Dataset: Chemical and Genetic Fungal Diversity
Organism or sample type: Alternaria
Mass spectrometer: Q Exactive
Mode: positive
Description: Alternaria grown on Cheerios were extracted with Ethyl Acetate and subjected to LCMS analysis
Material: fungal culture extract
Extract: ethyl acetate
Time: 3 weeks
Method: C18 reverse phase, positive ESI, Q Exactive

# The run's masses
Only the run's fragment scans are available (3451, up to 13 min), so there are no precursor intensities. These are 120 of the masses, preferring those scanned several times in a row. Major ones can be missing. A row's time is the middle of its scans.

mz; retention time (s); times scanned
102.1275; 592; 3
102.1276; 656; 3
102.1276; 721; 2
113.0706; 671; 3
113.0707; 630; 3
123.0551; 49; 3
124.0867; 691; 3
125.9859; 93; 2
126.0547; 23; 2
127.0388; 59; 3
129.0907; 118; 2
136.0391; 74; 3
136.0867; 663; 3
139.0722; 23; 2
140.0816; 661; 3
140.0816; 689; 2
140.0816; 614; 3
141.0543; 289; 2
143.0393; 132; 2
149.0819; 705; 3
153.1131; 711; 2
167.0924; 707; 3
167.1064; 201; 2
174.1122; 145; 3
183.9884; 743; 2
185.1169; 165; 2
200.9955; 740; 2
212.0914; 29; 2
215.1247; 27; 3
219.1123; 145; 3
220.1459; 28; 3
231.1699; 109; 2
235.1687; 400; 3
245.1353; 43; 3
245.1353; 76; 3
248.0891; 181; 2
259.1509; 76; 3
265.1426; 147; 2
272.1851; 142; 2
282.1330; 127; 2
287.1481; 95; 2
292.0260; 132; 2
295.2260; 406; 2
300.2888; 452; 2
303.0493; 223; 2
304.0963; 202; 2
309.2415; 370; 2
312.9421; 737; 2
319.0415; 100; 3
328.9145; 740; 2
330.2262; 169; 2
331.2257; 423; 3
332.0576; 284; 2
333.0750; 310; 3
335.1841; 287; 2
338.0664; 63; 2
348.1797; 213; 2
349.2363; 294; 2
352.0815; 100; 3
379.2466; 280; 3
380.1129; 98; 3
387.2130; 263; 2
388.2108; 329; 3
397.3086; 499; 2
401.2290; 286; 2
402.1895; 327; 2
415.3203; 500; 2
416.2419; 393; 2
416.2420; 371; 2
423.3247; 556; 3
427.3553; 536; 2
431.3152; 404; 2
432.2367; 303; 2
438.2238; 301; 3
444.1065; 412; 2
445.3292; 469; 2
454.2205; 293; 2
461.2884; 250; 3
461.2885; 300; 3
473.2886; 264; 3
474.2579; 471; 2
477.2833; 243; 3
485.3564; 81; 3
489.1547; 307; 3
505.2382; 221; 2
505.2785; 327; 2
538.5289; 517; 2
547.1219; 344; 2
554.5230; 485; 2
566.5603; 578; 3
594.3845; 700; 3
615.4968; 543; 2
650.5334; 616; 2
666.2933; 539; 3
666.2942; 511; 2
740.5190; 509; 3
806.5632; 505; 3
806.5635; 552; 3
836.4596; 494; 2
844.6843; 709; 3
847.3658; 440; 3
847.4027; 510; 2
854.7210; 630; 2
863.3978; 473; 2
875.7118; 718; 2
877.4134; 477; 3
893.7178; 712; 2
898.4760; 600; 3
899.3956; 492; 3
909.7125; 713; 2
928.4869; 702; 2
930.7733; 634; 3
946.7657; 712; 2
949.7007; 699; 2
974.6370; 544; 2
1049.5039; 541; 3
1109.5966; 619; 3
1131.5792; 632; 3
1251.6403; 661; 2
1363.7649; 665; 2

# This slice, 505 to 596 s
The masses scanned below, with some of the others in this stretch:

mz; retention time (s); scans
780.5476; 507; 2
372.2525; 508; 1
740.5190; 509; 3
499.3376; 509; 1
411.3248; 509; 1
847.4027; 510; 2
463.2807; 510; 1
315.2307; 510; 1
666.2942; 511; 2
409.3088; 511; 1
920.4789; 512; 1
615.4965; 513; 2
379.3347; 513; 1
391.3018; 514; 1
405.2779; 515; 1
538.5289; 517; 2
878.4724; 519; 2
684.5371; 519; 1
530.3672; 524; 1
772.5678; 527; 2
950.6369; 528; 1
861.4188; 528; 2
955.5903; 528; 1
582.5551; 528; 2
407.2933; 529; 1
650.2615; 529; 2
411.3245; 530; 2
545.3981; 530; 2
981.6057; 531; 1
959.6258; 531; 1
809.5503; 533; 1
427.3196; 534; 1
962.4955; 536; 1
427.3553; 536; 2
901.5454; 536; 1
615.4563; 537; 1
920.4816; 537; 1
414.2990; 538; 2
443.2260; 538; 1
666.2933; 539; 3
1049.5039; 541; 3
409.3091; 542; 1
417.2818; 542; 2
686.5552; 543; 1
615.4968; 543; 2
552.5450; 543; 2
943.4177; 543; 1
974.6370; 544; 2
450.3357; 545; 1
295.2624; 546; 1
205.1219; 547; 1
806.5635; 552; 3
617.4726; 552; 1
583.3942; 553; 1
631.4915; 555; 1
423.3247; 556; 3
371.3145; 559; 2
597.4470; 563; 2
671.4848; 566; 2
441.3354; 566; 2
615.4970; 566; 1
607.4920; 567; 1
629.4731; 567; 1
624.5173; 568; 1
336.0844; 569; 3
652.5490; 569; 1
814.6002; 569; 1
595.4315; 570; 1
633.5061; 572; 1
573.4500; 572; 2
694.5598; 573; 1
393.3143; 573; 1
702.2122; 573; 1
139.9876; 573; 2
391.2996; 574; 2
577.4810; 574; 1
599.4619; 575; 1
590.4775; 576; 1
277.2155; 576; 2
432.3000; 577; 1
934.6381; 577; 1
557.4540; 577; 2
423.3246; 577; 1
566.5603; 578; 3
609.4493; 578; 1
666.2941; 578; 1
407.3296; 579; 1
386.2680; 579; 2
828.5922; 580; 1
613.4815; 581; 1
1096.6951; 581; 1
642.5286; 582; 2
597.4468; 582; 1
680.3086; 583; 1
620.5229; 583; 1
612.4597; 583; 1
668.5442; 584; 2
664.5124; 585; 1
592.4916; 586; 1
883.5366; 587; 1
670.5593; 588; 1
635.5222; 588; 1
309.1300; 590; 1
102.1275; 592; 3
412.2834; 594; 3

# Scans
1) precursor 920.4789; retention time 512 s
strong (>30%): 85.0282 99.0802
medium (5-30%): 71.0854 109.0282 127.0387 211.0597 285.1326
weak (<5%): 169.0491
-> Ion C44H74NO19+, likely [M+NH4]+ of C44H70O19; structure open.
Fragment ions:
285.1326 C14H21O6+
211.0597 C10H11O5+
169.0491 C8H9O4+
127.0387 C6H7O3+
109.0282 C6H5O2+
99.0802 C6H11O+
85.0282 C4H5O2+
71.0854 C5H11+

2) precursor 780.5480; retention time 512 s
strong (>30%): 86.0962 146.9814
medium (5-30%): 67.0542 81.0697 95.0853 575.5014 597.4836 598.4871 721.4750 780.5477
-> Ion C42H80NNaO8P+, likely [M+Na]+ of C42H80NO8P; structure open. Likely class: Glycerophospholipids.
Fragment ions:
780.5477 C42H80NNaO8P+ (precursor)
721.4750 C39H71NaO8P+ (C3H9N lost)
146.9814 C2H5NaO4P+
95.0853 C7H11+
86.0962 C5H12N+
81.0697 C6H9+
67.0542 C5H7+

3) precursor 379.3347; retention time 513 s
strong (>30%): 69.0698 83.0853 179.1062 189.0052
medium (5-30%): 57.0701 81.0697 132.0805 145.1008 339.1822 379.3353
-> Ion C28H43+, likely [M+H-2H2O]+ of C28H46O2; structure open.
Fragment ions:
379.3353 C28H43+ (precursor)
145.1008 C11H13+
83.0853 C6H11+
81.0697 C6H9+
69.0698 C5H9+
57.0701 C4H9+

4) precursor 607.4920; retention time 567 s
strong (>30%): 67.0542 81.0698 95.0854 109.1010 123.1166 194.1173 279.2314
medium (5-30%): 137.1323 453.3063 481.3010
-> Best ion formula, uncertain: C37H67O6+.
Fragment ions:
279.2314 C18H31O2+
137.1323 C10H17+
123.1166 C9H15+
109.1010 C8H13+
95.0854 C7H11+
81.0698 C6H9+
67.0542 C5H7+

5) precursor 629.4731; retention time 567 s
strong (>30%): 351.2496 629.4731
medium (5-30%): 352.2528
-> Best ion formula, uncertain: C37H66NaO6+.
Fragment ions:
629.4731 C37H66NaO6+ (precursor)
351.2496 C19H36NaO4+

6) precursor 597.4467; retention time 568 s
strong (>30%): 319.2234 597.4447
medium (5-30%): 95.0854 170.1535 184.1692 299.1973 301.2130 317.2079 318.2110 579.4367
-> Ion C36H62NaO5+, likely [M+Na]+ of C36H62O5; structure open.
Fragment ions:
597.4447 C36H62NaO5+ (precursor)
579.4367 C36H60NaO4+ (H2O lost)
319.2234 C18H32NaO3+
317.2079 C18H30NaO3+
301.2130 C18H30NaO2+
299.1973 C18H28NaO2+
95.0854 C7H11+

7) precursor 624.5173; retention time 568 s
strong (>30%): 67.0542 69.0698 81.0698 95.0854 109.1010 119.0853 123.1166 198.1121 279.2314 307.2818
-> Tentative formulas, best first: C37H70NO6+, score 0.82. Under C37H70NO6+: fragments: 279.2314 C18H31O2+, 198.1121 C10H16NO3+, 123.1166 C9H15+, 119.0853 C9H11+, 109.1010 C8H13+, 95.0854 C7H11+, 81.0698 C6H9+, 69.0698 C5H9+, 67.0542 C5H7+.

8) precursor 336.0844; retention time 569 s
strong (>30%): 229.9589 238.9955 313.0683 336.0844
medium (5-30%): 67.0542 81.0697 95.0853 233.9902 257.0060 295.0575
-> Small ions: 95.0853 C7H11+, 81.0697 C6H9+, 67.0542 C5H7+.

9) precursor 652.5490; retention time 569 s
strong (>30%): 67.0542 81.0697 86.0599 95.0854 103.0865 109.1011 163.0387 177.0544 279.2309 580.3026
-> Best ion formula, uncertain: C39H74NO6+.
Fragment ions:
279.2309 C18H31O2+
177.0544 C10H9O3+
163.0387 C9H7O3+
109.1011 C8H13+
95.0854 C7H11+
81.0697 C6H9+
67.0542 C5H7+

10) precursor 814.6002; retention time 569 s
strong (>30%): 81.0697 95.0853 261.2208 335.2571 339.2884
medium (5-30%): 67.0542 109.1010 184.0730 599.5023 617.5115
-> Small ions: 109.1010 C8H13+, 95.0853 C7H11+, 81.0697 C6H9+, 67.0542 C5H7+.

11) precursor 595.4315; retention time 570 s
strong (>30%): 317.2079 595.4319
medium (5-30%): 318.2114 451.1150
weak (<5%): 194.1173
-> Ion C36H60NaO5+, likely [M+Na]+ of C36H60O5; structure open.
Fragment ions:
595.4319 C36H60NaO5+ (precursor)
317.2079 C18H30NaO3+

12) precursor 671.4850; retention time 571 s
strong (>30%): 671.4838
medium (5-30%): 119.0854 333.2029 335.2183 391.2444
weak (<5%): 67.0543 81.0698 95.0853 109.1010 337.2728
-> Best ion formula, uncertain: C39H68NaO7+.
Fragment ions:
671.4838 C39H68NaO7+ (precursor)
391.2444 C21H36NaO5+
337.2728 C21H37O3+
335.2183 C18H32NaO4+
333.2029 C18H30NaO4+
119.0854 C9H11+
109.1010 C8H13+
95.0853 C7H11+
81.0698 C6H9+
67.0543 C5H7+

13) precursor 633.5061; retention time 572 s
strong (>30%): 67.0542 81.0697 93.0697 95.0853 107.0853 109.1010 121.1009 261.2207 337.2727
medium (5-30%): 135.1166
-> Best ion formula, uncertain: C39H69O6+.
Fragment ions:
337.2727 C21H37O3+
261.2207 C18H29O+
135.1166 C10H15+
109.1010 C8H13+
107.0853 C8H11+
95.0853 C7H11+
93.0697 C7H9+
81.0697 C6H9+
67.0542 C5H7+

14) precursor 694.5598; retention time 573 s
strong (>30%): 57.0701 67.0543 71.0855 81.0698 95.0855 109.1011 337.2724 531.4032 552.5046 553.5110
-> Tentative formulas, best first: C41H76NO7+, score 0.82. Top candidate: [M+H]+ of C41H75NO7. Under C41H76NO7+: fragment formulas: 337.2724 C21H37O3+, 109.1011 C8H13+, 95.0855 C7H11+, 81.0698 C6H9+, 71.0855 C5H11+, 67.0543 C5H7+, 57.0701 C4H9+.

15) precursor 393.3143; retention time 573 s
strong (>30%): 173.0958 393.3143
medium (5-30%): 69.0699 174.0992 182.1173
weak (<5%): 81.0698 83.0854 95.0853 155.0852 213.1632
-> Ion C28H41O+, likely [M+H]+ of C28H40O; structure open.
Fragment ions:
393.3143 C28H41O+ (precursor)
213.1632 C16H21+
173.0958 C12H13O+
155.0852 C12H11+
95.0853 C7H11+
83.0854 C6H11+
81.0698 C6H9+
69.0699 C5H9+

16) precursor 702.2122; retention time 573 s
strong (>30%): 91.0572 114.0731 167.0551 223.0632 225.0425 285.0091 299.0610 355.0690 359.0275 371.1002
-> Reads as siloxane background ion.

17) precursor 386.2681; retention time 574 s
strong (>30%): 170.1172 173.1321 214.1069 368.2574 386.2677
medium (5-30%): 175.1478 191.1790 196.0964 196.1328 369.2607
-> Ion C24H36NO3+, likely [M+H]+ of C24H35NO3; structure open.
Fragment ions:
386.2677 C24H36NO3+ (precursor)
368.2574 C24H34NO2+ (H2O lost)
196.1328 C11H18NO2+
196.0964 C10H14NO3+
191.1790 C14H23+
175.1478 C13H19+
173.1321 C13H17+
170.1172 C9H16NO2+

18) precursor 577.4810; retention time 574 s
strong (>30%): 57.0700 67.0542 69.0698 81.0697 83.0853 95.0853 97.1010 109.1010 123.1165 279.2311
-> Best ion formula, uncertain: C36H65O5+. Likely class: Glycerolipids. A better scan would help confirm this.
Fragment ions:
279.2311 C18H31O2+
123.1165 C9H15+
109.1010 C8H13+
97.1010 C7H13+
95.0853 C7H11+
83.0853 C6H11+
81.0697 C6H9+
69.0698 C5H9+
67.0542 C5H7+
57.0700 C4H9+

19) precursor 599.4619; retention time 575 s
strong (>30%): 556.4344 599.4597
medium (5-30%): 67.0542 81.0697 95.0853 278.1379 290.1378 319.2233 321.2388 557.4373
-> Best ion formula, uncertain: C36H64NaO5+. A better scan would help confirm this.

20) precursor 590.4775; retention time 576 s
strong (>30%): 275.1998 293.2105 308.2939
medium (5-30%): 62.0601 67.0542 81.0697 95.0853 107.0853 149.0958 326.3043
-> Best ion formula, uncertain: C36H64NO5+. A better scan would help confirm this.
Fragment ions:
326.3043 C20H40NO2+
308.2939 C20H38NO+
293.2105 C18H29O3+
275.1998 C18H27O2+
149.0958 C10H13O+
107.0853 C8H11+
95.0853 C7H11+
81.0697 C6H9+
67.0542 C5H7+

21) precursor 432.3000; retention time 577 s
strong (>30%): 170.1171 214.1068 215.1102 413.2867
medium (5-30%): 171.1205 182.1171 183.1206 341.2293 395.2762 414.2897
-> Small ions: 170.1171 C9H16NO2+.

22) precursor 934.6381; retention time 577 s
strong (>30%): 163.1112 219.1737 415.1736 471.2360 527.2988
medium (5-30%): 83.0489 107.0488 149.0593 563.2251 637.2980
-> [M+NH4]+ of C56H84O10, probably CC(C)(C)c1cc(CCC(=O)OCC(CO)(COC(=O)CCc2cc(C(C)(C)C)c(O)c(C(C)(C)C)c2)COC(=O)CCc2cc(C(C)(C)C)c(O)c(C(C)(C)C)c2)cc(C(C)(C)C)c1O.
Fragment ions:
637.2980 C36H45O10+
527.2988 C31H43O7+
471.2360 C27H35O7+
415.1736 C23H27O7+
219.1737 C15H23O+
163.1112 C11H15O+
149.0593 C9H9O2+
107.0488 C7H7O+ hydroxybenzyl
83.0489 C5H7O+
Chance of each structure for C56H84O10 [M+NH4]+:
CC(C)(C)c1cc(CCC(=O)OCC(CO)(COC(=O)CCc2cc(C(C)(C)C)c(O)c(C(C)(C)C)c2)COC(=O)CCc2cc(C(C)(C)C)c(O)c(C(C)(C)C)c2)cc(C(C)(C)C)c1O: 0.75
none of these: 0.25

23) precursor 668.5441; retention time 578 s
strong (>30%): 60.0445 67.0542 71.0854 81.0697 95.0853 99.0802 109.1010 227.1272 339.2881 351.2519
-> Best ion formula, uncertain: C39H74NO7+.
Fragment ions:
351.2519 C21H35O4+
339.2881 C21H39O3+
227.1272 C12H19O4+
109.1010 C8H13+
99.0802 C6H11O+
95.0853 C7H11+
81.0697 C6H9+
71.0854 C5H11+
67.0542 C5H7+

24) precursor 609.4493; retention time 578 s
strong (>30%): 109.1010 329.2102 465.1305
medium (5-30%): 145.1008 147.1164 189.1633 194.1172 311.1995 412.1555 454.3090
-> Ion C39H61O5+, likely [M+H]+ of C39H60O5; structure open. A better scan would help confirm this.
Fragment ions:
329.2102 C21H29O3+
311.1995 C21H27O2+
189.1633 C14H21+
147.1164 C11H15+
145.1008 C11H13+
109.1010 C8H13+

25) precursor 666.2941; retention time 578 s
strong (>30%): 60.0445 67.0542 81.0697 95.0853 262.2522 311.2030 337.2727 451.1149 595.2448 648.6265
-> Small ions: 95.0853 C7H11+, 81.0697 C6H9+, 67.0542 C5H7+, 60.0445 C2H6NO+.

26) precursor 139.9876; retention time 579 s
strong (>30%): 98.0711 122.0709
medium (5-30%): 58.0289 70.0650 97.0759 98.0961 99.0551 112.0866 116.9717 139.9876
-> No annotation.

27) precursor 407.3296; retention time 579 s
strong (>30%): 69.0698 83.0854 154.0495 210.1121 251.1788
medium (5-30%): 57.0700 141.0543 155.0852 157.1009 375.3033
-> Best ion formula, uncertain: C29H43O+.
Fragment ions:
375.3033 C28H39+ (CH4O lost)
251.1788 C19H23+
157.1009 C12H13+
155.0852 C12H11+
83.0854 C6H11+
69.0698 C5H9+
57.0700 C4H9+
Chance of each structure for C29H46O3 [M+H-2H2O]+:
COC1C=C2C(=CCC3(C)C2CCC3C(C)C=CC(C)C(C)C)C2(C)CCC(O)CC12O: 0.17
none of these: 0.83

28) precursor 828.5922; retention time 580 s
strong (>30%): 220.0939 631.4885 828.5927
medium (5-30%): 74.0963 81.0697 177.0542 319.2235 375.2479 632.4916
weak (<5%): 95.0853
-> Small ions: 81.0697 C6H9+, 74.0963 C4H12N+.

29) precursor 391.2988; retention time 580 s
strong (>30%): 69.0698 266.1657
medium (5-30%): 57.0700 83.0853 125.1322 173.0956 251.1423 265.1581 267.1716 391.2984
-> Tentative formulas, best first: C28H39O+, score 0.83. Under C28H39O+: fragments: 265.1581 C19H21O+, 251.1423 C18H19O+, 173.0956 C12H13O+, 125.1322 C9H17+, 83.0853 C6H11+, 69.0698 C5H9+, 57.0700 C4H9+.

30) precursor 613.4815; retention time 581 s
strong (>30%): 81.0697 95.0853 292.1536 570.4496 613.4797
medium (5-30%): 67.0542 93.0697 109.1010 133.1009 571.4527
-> Best ion formula, uncertain: C39H65O5+.
Fragment ions:
613.4797 C39H65O5+ (precursor)
133.1009 C10H13+
109.1010 C8H13+
95.0853 C7H11+
93.0697 C7H9+
81.0697 C6H9+
67.0542 C5H7+

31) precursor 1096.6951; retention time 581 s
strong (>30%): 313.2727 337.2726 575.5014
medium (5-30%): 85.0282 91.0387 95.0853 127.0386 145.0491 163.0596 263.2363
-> Small ions: 163.0596 C6H11O5+, 145.0491 C6H9O4+, 127.0386 C6H7O3+, 95.0853 C7H11+, 91.0387 C3H7O3+, 85.0282 C4H5O2+.

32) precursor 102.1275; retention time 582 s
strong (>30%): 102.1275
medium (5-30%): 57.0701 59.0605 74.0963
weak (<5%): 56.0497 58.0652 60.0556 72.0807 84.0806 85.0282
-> [M+H]+ of C6H15N; best candidate, uncertain: Triethylamine, CCN(CC)CC. Likely class: Organonitrogen compounds.
Fragment ions:
102.1275 C6H16N+ (precursor)
74.0963 C4H12N+ (C2H4 lost)
72.0807 C4H10N+ (C2H6 lost)
58.0652 C3H8N+ (C3H8 lost)
57.0701 C4H9+ (C2H7N lost)
Chance of each structure for C6H15N [M+H]+:
Triethylamine, CCN(CC)CC: 0.61
N,N-dimethylbutylamine, CCCCN(C)C: 0.04
hexylamine, CCCCCCN: 0.03
none of these: 0.32

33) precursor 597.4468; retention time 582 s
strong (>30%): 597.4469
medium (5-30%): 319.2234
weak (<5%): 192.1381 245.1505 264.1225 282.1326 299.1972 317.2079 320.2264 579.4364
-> Best ion formula, uncertain: C36H62NaO5+.
Fragment ions:
597.4469 C36H62NaO5+ (precursor)
579.4364 C36H60NaO4+ (H2O lost)
319.2234 C18H32NaO3+
317.2079 C18H30NaO3+
299.1972 C18H28NaO2+
245.1505 C14H22NaO2+

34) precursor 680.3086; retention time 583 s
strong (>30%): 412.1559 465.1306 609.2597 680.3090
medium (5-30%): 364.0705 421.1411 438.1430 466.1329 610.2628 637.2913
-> Unknown.

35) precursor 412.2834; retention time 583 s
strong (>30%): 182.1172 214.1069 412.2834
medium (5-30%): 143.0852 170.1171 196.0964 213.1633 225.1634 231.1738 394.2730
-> Ion formula C26H38NO3+; adduct and structure open. Likely class: Prenol lipids.
Fragment ions:
412.2834 C26H38NO3+ (precursor)
394.2730 C26H36NO2+ (H2O lost)
231.1738 C16H23O+
225.1634 C17H21+
213.1633 C16H21+
196.0964 C10H14NO3+
182.1172 C10H16NO2+
170.1171 C9H16NO2+
143.0852 C11H11+

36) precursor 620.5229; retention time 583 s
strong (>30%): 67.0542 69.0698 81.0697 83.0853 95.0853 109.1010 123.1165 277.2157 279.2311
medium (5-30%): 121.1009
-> Ion C38H70NO5+, likely [M+NH4]+ of C38H66O5; structure open.
Fragment ions:
279.2311 C18H31O2+
277.2157 C18H29O2+
123.1165 C9H15+
109.1010 C8H13+
95.0853 C7H11+
83.0853 C6H11+
81.0697 C6H9+
69.0698 C5H9+
67.0542 C5H7+

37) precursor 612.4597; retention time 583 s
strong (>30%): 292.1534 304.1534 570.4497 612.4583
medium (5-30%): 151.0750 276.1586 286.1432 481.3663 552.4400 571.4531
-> Tentative formulas, best first: C38H62NO5+, score 0.52. Under C38H62NO5+: peaks explained: 570.4497 C36H60NO4+, 552.4400 C36H58NO3+, 481.3663 C32H49O3+, 304.1534 C17H22NO4+, 292.1534 C16H22NO4+, 286.1432 C17H20NO3+, 276.1586 C16H22NO3+, 151.0750 C9H11O2+. Precursor loses C2H2O to 570.4497, C2H4O2 to 552.4400.

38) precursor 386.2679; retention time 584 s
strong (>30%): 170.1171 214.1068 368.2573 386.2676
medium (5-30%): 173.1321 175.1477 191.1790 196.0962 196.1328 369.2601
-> Ion C24H36NO3+, likely [M+H]+ of C24H35NO3; structure open.
Fragment ions:
386.2676 C24H36NO3+ (precursor)
368.2573 C24H34NO2+ (H2O lost)
196.1328 C11H18NO2+
196.0962 C10H14NO3+
191.1790 C14H23+
175.1477 C13H19+
173.1321 C13H17+
170.1171 C9H16NO2+

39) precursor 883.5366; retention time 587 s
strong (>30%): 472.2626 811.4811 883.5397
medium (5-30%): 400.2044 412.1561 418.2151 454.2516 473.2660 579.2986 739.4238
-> No annotation.

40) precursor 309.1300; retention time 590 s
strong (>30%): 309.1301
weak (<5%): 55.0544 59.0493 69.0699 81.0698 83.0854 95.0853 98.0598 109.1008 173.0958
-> Ion C14H22NaO6+, likely [M+Na]+ of C14H22O6; structure open.
Fragment ions:
309.1301 C14H22NaO6+ (precursor)
173.0958 C12H13O+
109.1008 C8H13+
95.0853 C7H11+
83.0854 C6H11+
81.0698 C6H9+
69.0699 C5H9+
59.0493 C3H7O+
55.0544 C4H7+

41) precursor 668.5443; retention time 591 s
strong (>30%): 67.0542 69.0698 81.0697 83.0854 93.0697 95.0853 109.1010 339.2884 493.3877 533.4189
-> Best ion formula, uncertain: C39H74NO7+.
Fragment ions:
493.3877 C30H53O5+
339.2884 C21H39O3+
109.1010 C8H13+
95.0853 C7H11+
93.0697 C7H9+
83.0854 C6H11+
81.0697 C6H9+
69.0698 C5H9+
67.0542 C5H7+

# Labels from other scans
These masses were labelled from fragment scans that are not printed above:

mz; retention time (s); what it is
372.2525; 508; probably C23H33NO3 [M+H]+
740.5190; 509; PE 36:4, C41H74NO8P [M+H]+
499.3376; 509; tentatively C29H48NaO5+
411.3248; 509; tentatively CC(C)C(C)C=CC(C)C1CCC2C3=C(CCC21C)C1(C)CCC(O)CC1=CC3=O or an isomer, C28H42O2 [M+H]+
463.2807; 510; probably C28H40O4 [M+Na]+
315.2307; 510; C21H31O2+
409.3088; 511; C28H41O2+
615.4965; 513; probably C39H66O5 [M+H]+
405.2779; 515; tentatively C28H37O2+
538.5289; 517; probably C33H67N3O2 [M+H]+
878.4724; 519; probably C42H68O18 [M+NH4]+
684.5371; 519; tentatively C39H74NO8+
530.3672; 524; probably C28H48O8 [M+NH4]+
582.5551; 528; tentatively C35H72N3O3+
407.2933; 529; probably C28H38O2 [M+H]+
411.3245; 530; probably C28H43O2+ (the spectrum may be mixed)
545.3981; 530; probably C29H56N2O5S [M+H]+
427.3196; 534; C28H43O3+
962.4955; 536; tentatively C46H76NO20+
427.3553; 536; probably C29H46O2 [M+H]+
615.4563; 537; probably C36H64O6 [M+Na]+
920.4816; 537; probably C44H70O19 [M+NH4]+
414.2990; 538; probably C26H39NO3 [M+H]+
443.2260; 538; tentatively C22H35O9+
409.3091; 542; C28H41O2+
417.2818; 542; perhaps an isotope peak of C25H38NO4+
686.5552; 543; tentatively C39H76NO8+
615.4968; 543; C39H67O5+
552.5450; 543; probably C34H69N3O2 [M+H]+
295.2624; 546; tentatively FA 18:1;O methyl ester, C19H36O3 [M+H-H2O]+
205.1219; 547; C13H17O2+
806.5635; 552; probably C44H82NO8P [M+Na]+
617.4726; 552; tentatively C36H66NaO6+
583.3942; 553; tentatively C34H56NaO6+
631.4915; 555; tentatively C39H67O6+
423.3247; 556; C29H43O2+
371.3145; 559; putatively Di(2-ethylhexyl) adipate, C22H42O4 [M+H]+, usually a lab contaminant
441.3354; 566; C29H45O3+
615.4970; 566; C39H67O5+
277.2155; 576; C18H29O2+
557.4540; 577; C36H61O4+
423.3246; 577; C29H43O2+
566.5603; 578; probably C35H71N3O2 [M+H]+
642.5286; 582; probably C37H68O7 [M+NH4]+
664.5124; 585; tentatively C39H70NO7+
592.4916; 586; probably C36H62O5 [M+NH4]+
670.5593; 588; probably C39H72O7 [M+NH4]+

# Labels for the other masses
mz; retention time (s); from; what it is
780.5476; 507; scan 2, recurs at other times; probably C42H80NO8P [M+Na]+ (perhaps background, or a peak's tail)
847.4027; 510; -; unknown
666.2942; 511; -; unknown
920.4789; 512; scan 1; probably C44H70O19 [M+NH4]+
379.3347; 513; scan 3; probably C28H46O2 [M+H-2H2O]+
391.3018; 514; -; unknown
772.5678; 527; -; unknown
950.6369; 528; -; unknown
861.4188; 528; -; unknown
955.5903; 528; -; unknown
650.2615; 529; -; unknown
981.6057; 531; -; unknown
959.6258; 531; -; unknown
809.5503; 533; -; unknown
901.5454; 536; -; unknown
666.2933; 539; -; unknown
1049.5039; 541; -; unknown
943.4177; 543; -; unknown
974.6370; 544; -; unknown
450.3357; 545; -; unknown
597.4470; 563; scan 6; probably C36H62O5 [M+Na]+
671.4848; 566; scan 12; tentatively C39H68NaO7+
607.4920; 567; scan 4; tentatively C37H67O6+
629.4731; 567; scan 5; tentatively C37H66NaO6+
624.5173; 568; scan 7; unknown
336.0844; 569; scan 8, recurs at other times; unknown (perhaps background, or a peak's tail)
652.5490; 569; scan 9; tentatively C39H74NO6+
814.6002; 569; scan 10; unknown
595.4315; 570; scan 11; probably C36H60O5 [M+Na]+
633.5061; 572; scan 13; tentatively C39H69O6+
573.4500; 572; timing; probably [M+H]+ of the molecule that gives 595.4315 (C36H60O5)
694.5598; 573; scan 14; unknown
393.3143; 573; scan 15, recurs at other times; probably C28H40O [M+H]+ (perhaps background, or a peak's tail)
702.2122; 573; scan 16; probably a siloxane background ion
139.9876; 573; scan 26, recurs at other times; unknown (perhaps background, or a peak's tail)
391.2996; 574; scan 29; unknown
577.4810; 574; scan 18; tentatively C36H65O5+
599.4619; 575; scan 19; tentatively C36H64NaO5+
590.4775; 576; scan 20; tentatively C36H64NO5+
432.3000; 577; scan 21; unknown
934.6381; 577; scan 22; likely CC(C)(C)c1cc(CCC(=O)OCC(CO)(COC(=O)CCc2cc(C(C)(C)C)c(O)c(C(C)(C)C)c2)COC(=O)CCc2cc(C(C)(C)C)c(O)c(C(C)(C)C)c2)cc(C(C)(C)C)c1O, C56H84O10 [M+NH4]+, usually a lab contaminant
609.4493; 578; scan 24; probably C39H60O5 [M+H]+
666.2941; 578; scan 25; unknown
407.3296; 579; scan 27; tentatively C29H43O+
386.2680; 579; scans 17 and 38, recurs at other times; probably C24H35NO3 [M+H]+ (perhaps background, or a peak's tail)
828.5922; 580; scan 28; unknown
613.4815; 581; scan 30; tentatively C39H65O5+
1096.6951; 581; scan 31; unknown
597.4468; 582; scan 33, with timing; probably [M+Na]+ of the molecule that gives 592.4916 (C36H62O5)
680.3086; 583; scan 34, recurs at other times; unknown (perhaps background, or a peak's tail)
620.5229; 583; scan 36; probably C38H66O5 [M+NH4]+
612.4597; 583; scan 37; unknown
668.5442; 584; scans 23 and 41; tentatively C39H74NO7+
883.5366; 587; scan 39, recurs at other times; unknown (perhaps background, or a peak's tail)
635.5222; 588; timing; probably [M+H-H2O]+ of the molecule that gives 670.5593 (C39H72O7)
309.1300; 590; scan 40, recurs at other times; probably C14H22O6 [M+Na]+ (perhaps background, or a peak's tail)
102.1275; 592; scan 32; tentatively Triethylamine, C6H15N [M+H]+, usually a lab contaminant
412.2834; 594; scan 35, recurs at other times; C26H38NO3+ (perhaps background, or a peak's tail)

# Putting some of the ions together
- At 570 s, 2 masses probably come from one molecule, C36H60O5: 595.4315 [M+Na]+ and 573.4500 [M+H]+.
- At 586 s, 2 masses probably come from one molecule, C36H62O5: 592.4916 [M+NH4]+ and 597.4468 [M+Na]+.
- At 588 s, 2 masses probably come from one molecule, C39H72O7: 670.5593 [M+NH4]+ and 635.5222 [M+H-H2O]+.